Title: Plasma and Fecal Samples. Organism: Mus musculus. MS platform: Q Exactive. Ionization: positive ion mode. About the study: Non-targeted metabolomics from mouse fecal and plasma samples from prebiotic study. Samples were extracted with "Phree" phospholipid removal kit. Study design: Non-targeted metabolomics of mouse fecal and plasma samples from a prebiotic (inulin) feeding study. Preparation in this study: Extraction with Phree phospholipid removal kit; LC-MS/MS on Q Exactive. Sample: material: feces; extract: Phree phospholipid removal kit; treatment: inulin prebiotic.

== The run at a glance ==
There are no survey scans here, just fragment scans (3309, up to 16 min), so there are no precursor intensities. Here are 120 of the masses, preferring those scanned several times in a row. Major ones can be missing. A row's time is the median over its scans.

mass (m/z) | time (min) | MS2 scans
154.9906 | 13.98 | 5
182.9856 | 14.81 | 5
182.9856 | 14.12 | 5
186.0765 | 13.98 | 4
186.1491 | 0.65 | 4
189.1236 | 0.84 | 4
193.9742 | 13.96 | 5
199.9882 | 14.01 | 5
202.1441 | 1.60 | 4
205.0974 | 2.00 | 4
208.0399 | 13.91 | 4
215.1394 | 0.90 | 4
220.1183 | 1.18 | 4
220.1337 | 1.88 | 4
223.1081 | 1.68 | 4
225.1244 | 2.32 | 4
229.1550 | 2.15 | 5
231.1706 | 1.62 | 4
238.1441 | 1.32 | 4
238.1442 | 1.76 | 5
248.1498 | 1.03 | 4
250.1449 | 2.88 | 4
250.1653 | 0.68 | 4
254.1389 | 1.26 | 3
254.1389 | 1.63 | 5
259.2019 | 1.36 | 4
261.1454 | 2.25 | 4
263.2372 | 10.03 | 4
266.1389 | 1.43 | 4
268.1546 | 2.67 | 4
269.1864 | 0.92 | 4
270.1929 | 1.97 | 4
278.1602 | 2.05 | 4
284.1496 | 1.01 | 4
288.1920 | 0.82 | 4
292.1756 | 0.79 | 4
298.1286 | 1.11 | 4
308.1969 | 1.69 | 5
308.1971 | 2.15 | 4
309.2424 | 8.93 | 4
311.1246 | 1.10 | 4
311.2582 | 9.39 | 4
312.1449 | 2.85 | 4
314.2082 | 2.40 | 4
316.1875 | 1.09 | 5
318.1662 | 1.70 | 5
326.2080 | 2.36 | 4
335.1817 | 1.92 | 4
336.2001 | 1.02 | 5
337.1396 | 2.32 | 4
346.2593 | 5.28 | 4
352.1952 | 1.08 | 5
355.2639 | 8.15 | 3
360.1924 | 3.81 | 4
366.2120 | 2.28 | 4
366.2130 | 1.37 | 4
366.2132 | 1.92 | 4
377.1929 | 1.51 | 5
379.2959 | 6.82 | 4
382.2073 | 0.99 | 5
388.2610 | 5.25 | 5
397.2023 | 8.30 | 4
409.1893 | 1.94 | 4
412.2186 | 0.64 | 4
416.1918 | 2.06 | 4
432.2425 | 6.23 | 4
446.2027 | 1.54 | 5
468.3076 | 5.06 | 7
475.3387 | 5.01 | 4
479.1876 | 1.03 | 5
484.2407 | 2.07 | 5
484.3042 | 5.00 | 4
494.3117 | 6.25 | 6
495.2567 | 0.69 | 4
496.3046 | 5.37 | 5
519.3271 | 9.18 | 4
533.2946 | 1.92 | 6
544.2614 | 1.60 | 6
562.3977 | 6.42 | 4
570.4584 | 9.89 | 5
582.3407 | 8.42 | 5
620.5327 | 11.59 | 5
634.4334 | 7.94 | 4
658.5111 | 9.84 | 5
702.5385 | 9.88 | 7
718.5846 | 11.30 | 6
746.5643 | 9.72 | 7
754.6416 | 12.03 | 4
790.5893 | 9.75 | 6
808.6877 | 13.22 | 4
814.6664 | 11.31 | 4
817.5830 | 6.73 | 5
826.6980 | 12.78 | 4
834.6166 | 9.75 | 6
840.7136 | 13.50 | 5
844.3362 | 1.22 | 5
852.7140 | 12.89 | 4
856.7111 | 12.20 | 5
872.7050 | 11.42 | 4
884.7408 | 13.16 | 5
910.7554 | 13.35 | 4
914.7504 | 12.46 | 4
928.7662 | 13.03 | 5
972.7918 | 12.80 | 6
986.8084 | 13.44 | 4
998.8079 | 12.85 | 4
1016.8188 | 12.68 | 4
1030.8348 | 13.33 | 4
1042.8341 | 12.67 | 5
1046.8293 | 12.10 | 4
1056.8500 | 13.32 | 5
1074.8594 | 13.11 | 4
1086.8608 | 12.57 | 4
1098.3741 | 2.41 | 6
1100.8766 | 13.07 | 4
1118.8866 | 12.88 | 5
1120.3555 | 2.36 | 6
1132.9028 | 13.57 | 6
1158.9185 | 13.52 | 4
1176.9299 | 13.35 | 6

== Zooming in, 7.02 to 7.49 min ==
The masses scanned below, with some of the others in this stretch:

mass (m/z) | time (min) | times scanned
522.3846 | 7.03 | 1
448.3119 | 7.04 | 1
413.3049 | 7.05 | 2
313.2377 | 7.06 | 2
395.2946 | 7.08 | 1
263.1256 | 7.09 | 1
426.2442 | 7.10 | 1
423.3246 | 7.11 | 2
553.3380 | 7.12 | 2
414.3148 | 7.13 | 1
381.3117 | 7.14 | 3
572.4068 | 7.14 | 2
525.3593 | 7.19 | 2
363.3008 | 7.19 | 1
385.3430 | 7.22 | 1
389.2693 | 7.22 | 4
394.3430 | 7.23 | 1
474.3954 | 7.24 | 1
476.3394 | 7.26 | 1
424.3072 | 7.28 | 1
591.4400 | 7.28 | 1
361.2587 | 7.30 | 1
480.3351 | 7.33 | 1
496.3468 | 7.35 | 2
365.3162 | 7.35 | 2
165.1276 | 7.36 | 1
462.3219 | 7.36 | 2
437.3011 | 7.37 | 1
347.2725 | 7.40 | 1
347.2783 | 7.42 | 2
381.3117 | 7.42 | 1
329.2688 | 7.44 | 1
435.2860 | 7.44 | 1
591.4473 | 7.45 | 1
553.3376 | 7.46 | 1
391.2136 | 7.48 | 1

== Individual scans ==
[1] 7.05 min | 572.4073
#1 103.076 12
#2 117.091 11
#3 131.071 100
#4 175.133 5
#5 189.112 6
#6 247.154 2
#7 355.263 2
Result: Ranked ion formulas (unconfirmed): C31H59NO6P+, score 0.75; C33H54N3O5+, score 0.09. Top candidate: [M+H]+ of C31H58NO6P. Assuming C31H59NO6P+: fragments: 175.133 C9H19O3+, 131.071 C6H11O3+, 117.091 C6H13O2+, 103.076 C5H11O2+. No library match.

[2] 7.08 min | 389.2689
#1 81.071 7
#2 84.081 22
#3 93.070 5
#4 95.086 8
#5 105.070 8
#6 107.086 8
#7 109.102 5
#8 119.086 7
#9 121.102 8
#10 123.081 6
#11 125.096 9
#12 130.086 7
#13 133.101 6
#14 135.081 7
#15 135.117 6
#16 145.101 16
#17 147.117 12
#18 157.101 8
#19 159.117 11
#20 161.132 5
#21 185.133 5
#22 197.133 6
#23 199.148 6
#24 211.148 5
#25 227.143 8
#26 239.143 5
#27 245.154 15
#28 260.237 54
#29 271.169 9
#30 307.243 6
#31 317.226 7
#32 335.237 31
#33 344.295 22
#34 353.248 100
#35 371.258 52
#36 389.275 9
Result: Losses from the precursor: H2O to 371.258, 2 H2O to 353.248, 3 H2O to 335.237. By mass alone: 161.132 C12H17+, 159.117 C12H15+, 157.101 C12H13+, 147.117 C11H15+, 145.101 C11H13+, 135.117 C10H15+, 135.081 C9H11O+, 133.101 C10H13+, 130.086 C6H12NO2+, 125.096 C8H13O+, 123.081 C8H11O+, 121.102 C9H13+, 119.086 C9H11+, 107.086 C8H11+, 105.070 C8H9+, 95.086 C7H11+, 84.081 C5H10N+, 81.071 C6H9+. Commonly read as 84.081 (lysine or pipecolate immonium), though other structures fit. No confident formula. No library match.

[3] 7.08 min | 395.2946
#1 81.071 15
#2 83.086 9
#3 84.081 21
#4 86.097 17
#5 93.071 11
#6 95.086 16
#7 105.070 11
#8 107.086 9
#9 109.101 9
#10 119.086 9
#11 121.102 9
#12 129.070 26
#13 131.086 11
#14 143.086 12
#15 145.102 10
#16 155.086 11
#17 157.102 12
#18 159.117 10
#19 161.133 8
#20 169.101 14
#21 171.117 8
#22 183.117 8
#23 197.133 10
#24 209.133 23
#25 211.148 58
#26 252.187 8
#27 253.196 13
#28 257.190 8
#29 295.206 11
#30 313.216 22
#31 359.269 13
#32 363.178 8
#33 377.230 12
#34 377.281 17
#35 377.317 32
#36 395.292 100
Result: By mass alone: 171.117 C13H15+, 169.101 C13H13+, 161.133 C12H17+, 159.117 C12H15+, 157.102 C12H13+, 155.086 C12H11+, 145.102 C11H13+, 143.086 C11H11+, 131.086 C10H11+, 129.070 C10H9+, 121.102 C9H13+, 119.086 C9H11+, 109.101 C8H13+, 107.086 C8H11+, 105.070 C8H9+, 95.086 C7H11+, 93.071 C7H9+, 86.097 C5H12N+, 84.081 C5H10N+, 83.086 C6H11+, 81.071 C6H9+. Commonly read as 86.097 (leucine or isoleucine immonium), 84.081 (lysine or pipecolate immonium), though other structures fit. No confident formula. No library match.

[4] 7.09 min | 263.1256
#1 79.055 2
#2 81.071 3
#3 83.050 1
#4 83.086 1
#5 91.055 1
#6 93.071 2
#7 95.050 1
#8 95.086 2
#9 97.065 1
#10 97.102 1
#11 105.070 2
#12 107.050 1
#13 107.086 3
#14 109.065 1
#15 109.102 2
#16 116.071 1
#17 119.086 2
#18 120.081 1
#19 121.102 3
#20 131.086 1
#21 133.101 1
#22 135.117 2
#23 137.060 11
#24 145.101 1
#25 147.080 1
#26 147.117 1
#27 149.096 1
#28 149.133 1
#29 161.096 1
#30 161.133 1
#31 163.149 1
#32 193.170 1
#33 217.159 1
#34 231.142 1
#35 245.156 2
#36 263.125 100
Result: By mass alone: 163.149 C12H19+, 161.133 C12H17+, 149.133 C11H17+, 147.117 C11H15+, 135.117 C10H15+, 133.101 C10H13+, 121.102 C9H13+, 120.081 C8H10N+, 119.086 C9H11+, 116.071 C5H10NO2+, 109.102 C8H13+, 109.065 C7H9O+, 107.086 C8H11+, 107.050 C7H7O+, 105.070 C8H9+, 97.102 C7H13+, 97.065 C6H9O+, 95.086 C7H11+, 95.050 C6H7O+, 93.071 C7H9+, 91.055 C7H7+, 83.086 C6H11+, 83.050 C5H7O+, 81.071 C6H9+, 79.055 C6H7+. No confident formula. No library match.

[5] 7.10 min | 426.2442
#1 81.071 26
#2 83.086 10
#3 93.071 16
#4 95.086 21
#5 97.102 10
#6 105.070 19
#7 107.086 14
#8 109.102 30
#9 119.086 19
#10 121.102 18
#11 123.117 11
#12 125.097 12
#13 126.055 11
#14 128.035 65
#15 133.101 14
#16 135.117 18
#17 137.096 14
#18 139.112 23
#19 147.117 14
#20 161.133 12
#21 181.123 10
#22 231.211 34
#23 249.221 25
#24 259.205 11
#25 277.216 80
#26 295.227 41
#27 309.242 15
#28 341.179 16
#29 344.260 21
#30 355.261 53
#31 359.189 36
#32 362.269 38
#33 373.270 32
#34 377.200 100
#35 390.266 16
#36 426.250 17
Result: By mass alone: 161.133 C12H17+, 147.117 C11H15+, 139.112 C9H15O+, 137.096 C9H13O+, 135.117 C10H15+, 133.101 C10H13+, 128.035 C5H6NO3+, 126.055 C6H8NO2+, 125.097 C8H13O+, 123.117 C9H15+, 121.102 C9H13+, 119.086 C9H11+, 109.102 C8H13+, 107.086 C8H11+, 105.070 C8H9+, 97.102 C7H13+, 95.086 C7H11+, 93.071 C7H9+, 83.086 C6H11+, 81.071 C6H9+. No confident formula. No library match.

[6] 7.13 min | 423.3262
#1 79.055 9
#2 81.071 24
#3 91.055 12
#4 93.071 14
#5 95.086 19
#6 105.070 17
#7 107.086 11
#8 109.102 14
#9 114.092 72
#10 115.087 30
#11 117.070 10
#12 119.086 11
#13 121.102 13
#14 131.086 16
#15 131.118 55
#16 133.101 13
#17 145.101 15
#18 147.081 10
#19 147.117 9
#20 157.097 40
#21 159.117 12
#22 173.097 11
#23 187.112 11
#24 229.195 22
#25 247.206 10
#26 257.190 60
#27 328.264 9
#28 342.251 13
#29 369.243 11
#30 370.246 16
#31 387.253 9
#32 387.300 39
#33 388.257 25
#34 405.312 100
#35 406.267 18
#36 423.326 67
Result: By mass alone: 159.117 C12H15+, 157.097 C7H13N2O2+, 147.117 C11H15+, 145.101 C11H13+, 133.101 C10H13+, 131.118 C6H15N2O+, 131.086 C10H11+, 121.102 C9H13+, 119.086 C9H11+, 117.070 C9H9+, 115.087 C5H11N2O+, 114.092 C6H12NO+, 109.102 C8H13+, 107.086 C8H11+, 105.070 C8H9+, 95.086 C7H11+, 93.071 C7H9+, 91.055 C7H7+, 81.071 C6H9+, 79.055 C6H7+. No confident formula. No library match.

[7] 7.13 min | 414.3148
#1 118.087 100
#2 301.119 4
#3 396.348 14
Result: By mass alone: 118.087 C5H12NO2+. Ranked ion formulas (unconfirmed): C22H44N3O2S+, score 0.10. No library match.

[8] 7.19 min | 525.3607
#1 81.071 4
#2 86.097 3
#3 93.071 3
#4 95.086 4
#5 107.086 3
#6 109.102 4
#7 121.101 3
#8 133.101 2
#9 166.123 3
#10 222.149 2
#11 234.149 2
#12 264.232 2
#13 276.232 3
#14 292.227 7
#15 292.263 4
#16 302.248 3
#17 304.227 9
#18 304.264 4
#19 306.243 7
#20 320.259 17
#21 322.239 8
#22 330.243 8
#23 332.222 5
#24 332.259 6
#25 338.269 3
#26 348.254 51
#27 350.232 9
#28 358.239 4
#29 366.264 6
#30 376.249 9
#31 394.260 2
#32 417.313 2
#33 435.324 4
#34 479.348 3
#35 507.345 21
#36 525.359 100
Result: By mass alone: 121.101 C9H13+, 109.102 C8H13+, 107.086 C8H11+, 95.086 C7H11+, 93.071 C7H9+, 86.097 C5H12N+, 81.071 C6H9+. No confident formula. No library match.

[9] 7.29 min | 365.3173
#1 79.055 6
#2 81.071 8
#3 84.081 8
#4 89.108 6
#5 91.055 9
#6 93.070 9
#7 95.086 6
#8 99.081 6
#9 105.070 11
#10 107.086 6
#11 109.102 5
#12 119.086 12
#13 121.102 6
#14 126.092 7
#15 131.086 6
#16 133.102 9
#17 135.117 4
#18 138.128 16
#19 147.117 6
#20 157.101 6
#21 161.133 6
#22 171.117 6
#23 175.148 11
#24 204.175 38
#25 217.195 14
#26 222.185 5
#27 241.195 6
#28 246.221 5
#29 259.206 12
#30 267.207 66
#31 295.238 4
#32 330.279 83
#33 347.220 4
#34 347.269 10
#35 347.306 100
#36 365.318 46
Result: Tentatively the lipid FA 18:3;O amide of putrescine (C22H40N2O2, [M+H]+). Confidence 0.67.
Peak assignments: 365.318 = C22H41N2O2+ precursor; 347.306 = C22H39N2O+; 330.279 = C22H36NO+; 267.207 = C15H27N2O2+; 246.221 = C17H28N+; 222.185 = C14H24NO+; 217.195 = C16H25+; 204.175 = C14H22N+; 175.148 = C13H19+; 171.117 = C13H15+; 161.133 = C12H17+; 157.101 = C12H13+; 147.117 = C11H15+; 138.128 = C9H16N+; 135.117 = C10H15+; 133.102 = C10H13+; 131.086 = C10H11+; 126.092 = C7H12NO+; 121.102 = C9H13+; 119.086 = C9H11+; 109.102 = C8H13+; 107.086 = C8H11+; 105.070 = C8H9+; 99.081 = C6H11O+; 95.086 = C7H11+; 93.070 = C7H9+; 91.055 = C7H7+; 89.108 = C4H13N2+; 84.081 = C5H10N+; 81.071 = C6H9+; 79.055 = C6H7+

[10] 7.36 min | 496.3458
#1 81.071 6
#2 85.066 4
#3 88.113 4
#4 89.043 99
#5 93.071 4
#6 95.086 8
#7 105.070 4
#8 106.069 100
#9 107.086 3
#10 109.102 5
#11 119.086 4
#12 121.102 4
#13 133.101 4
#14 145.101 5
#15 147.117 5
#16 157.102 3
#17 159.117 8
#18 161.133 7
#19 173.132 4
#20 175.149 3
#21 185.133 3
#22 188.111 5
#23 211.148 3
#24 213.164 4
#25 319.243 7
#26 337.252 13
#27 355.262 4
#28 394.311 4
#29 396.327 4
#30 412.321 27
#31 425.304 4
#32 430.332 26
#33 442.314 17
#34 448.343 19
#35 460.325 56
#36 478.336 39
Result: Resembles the [M+H]+ spectrum of Met-bMCA (CSCCC(NC(=O)CCC(C)C1CCC2C3C(O)C(O)C4CC(O)CCC4(C)C3CCC12C)C(=O)O, m/z 540.3353); the precursor differs by -CO2. 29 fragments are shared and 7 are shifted. So [M+H]+ of C28H49NO4S. The link is tentative.
Peak assignments: 478.336 = C28H48NO3S+; 460.325 = C28H46NO2S+; 442.314 = C28H44NOS+; 412.321 = C27H42NO2+; 213.164 = C16H21+; 211.148 = C16H19+; 188.111 = C9H18NOS+; 185.133 = C14H17+; 175.149 = C13H19+; 173.132 = C13H17+; 161.133 = C12H17+; 159.117 = C12H15+; 157.102 = C12H13+; 147.117 = C11H15+; 145.101 = C11H13+; 133.101 = C10H13+; 121.102 = C9H13+; 119.086 = C9H11+; 109.102 = C8H13+; 106.069 = C4H12NS+; 105.070 = C8H9+; 95.086 = C7H11+; 93.071 = C7H9+; 89.043 = C4H9S+; 85.066 = C5H9O+; 81.071 = C6H9+

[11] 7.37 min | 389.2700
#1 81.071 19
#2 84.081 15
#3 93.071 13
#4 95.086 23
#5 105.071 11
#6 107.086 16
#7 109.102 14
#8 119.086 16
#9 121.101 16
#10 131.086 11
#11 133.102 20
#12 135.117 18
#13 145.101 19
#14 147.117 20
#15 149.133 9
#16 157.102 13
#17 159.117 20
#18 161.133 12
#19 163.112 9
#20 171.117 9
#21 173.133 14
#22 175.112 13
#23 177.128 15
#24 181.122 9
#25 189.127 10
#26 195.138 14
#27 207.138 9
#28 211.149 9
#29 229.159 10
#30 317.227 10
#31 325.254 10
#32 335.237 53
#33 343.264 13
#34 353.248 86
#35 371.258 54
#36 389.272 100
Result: Losses from the precursor: CH2O2 + H2O to 325.254. By mass alone: 173.133 C13H17+, 171.117 C13H15+, 163.112 C11H15O+, 161.133 C12H17+, 159.117 C12H15+, 157.102 C12H13+, 149.133 C11H17+, 147.117 C11H15+, 145.101 C11H13+, 135.117 C10H15+, 133.102 C10H13+, 131.086 C10H11+, 121.101 C9H13+, 119.086 C9H11+, 109.102 C8H13+, 107.086 C8H11+, 105.071 C8H9+, 95.086 C7H11+, 93.071 C7H9+, 84.081 C5H10N+, 81.071 C6H9+. Commonly read as 84.081 (lysine or pipecolate immonium), though other structures fit. No confident formula. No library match.

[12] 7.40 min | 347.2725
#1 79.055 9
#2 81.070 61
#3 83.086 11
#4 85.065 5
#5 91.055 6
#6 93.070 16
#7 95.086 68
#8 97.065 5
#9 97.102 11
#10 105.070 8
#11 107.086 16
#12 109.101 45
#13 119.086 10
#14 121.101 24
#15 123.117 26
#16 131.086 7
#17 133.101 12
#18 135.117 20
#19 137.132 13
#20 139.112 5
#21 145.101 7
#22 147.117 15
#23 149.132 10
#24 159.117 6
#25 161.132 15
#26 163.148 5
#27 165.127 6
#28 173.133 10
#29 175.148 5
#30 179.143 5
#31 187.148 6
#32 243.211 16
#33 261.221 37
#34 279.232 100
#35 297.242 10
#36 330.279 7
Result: By mass alone: 173.133 C13H17+, 163.148 C12H19+, 161.132 C12H17+, 159.117 C12H15+, 149.132 C11H17+, 147.117 C11H15+, 145.101 C11H13+, 137.132 C10H17+, 135.117 C10H15+, 133.101 C10H13+, 131.086 C10H11+, 123.117 C9H15+, 121.101 C9H13+, 119.086 C9H11+, 109.101 C8H13+, 107.086 C8H11+, 105.070 C8H9+, 97.102 C7H13+, 97.065 C6H9O+, 95.086 C7H11+, 93.070 C7H9+, 91.055 C7H7+, 85.065 C5H9O+, 83.086 C6H11+, 81.070 C6H9+, 79.055 C6H7+. No confident formula. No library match.

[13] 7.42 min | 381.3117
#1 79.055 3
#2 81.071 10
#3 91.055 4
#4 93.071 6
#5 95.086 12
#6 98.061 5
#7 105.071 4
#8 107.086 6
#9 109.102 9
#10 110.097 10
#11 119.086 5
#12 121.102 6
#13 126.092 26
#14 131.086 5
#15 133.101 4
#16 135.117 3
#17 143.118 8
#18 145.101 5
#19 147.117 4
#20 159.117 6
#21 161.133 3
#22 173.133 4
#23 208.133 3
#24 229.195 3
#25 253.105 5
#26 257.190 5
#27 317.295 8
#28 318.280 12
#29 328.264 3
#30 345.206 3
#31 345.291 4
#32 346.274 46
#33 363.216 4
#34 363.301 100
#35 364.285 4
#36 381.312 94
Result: Ion formula C22H41N2O3+; adduct and structure open. A better scan would help confirm this. Confidence 0.92.
Peak assignments: 381.312 = C22H41N2O3+ precursor; 364.285 = C22H38NO3+; 363.301 = C22H39N2O2+; 346.274 = C22H36NO2+; 318.280 = C21H36NO+; 317.295 = C21H37N2+; 159.117 = C12H15+; 145.101 = C11H13+; 143.118 = C7H15N2O+; 133.101 = C10H13+; 131.086 = C10H11+; 126.092 = C7H12NO+; 121.102 = C9H13+; 119.086 = C9H11+; 110.097 = C7H12N+; 109.102 = C8H13+; 107.086 = C8H11+; 105.071 = C8H9+; 98.061 = C5H8NO+; 95.086 = C7H11+; 93.071 = C7H9+; 91.055 = C7H7+; 81.071 = C6H9+

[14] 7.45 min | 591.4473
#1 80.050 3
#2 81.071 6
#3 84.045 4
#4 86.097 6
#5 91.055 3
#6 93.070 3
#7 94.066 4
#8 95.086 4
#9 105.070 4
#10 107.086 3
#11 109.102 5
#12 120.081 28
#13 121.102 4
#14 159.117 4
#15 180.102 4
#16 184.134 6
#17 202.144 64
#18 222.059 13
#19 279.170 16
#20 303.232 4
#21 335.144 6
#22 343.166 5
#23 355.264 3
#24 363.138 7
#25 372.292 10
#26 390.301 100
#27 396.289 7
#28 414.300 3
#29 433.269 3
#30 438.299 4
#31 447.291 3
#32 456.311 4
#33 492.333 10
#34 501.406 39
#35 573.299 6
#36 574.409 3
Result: By mass alone: 120.081 C8H10N+, 86.097 C5H12N+, 81.071 C6H9+. Commonly read as 120.081 (phenylalanine immonium), though other structures fit. No confident formula. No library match.

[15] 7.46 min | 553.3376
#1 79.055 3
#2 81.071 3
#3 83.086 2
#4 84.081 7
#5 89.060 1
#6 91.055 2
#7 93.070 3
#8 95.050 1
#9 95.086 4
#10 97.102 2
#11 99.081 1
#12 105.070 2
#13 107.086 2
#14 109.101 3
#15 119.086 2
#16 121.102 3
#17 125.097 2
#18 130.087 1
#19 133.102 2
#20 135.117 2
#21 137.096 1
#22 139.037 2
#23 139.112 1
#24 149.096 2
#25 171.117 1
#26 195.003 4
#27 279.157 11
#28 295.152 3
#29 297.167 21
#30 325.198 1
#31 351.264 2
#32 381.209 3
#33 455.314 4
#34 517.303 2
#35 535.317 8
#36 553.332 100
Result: By mass alone: 171.117 C13H15+, 139.112 C9H15O+, 137.096 C9H13O+, 135.117 C10H15+, 133.102 C10H13+, 130.087 C6H12NO2+, 125.097 C8H13O+, 121.102 C9H13+, 119.086 C9H11+, 109.101 C8H13+, 107.086 C8H11+, 105.070 C8H9+, 99.081 C6H11O+, 97.102 C7H13+, 95.086 C7H11+, 95.050 C6H7O+, 93.070 C7H9+, 91.055 C7H7+, 89.060 C4H9O2+, 84.081 C5H10N+, 83.086 C6H11+, 81.071 C6H9+, 79.055 C6H7+. Commonly read as 84.081 (lysine or pipecolate immonium), though other structures fit. No confident formula. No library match.

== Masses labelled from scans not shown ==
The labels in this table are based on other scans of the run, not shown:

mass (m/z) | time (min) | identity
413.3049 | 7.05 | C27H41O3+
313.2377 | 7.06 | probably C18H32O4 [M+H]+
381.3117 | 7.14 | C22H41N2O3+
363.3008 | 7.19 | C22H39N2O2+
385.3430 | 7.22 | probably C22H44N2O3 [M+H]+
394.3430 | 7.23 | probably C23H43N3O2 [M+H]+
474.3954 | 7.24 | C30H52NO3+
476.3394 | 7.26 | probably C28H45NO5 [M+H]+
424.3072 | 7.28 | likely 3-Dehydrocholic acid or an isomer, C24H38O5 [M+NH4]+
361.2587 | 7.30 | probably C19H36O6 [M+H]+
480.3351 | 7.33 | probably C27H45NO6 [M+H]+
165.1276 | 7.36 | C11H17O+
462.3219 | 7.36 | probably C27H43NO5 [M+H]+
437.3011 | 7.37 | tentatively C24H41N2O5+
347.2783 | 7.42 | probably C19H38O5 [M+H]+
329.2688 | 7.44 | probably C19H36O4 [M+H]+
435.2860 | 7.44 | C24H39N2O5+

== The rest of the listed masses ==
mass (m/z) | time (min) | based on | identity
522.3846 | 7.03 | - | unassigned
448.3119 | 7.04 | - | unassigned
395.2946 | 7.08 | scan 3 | unassigned
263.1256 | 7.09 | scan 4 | unassigned
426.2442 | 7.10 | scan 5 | unassigned
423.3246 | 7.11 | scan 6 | unassigned
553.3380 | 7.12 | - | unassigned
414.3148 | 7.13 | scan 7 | unassigned
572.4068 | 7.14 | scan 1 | unassigned
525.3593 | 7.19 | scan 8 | unassigned
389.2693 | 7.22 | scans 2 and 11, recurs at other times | unassigned (perhaps background, or a peak's tail)
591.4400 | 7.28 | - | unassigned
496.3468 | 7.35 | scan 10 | probably C28H49NO4S [M+H]+
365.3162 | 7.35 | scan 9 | tentatively FA 18:3;O amide of putrescine, C22H40N2O2 [M+H]+
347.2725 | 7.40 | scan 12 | unassigned
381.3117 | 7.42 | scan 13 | probably C22H41N2O3+
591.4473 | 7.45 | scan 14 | unassigned
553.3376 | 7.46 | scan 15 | unassigned
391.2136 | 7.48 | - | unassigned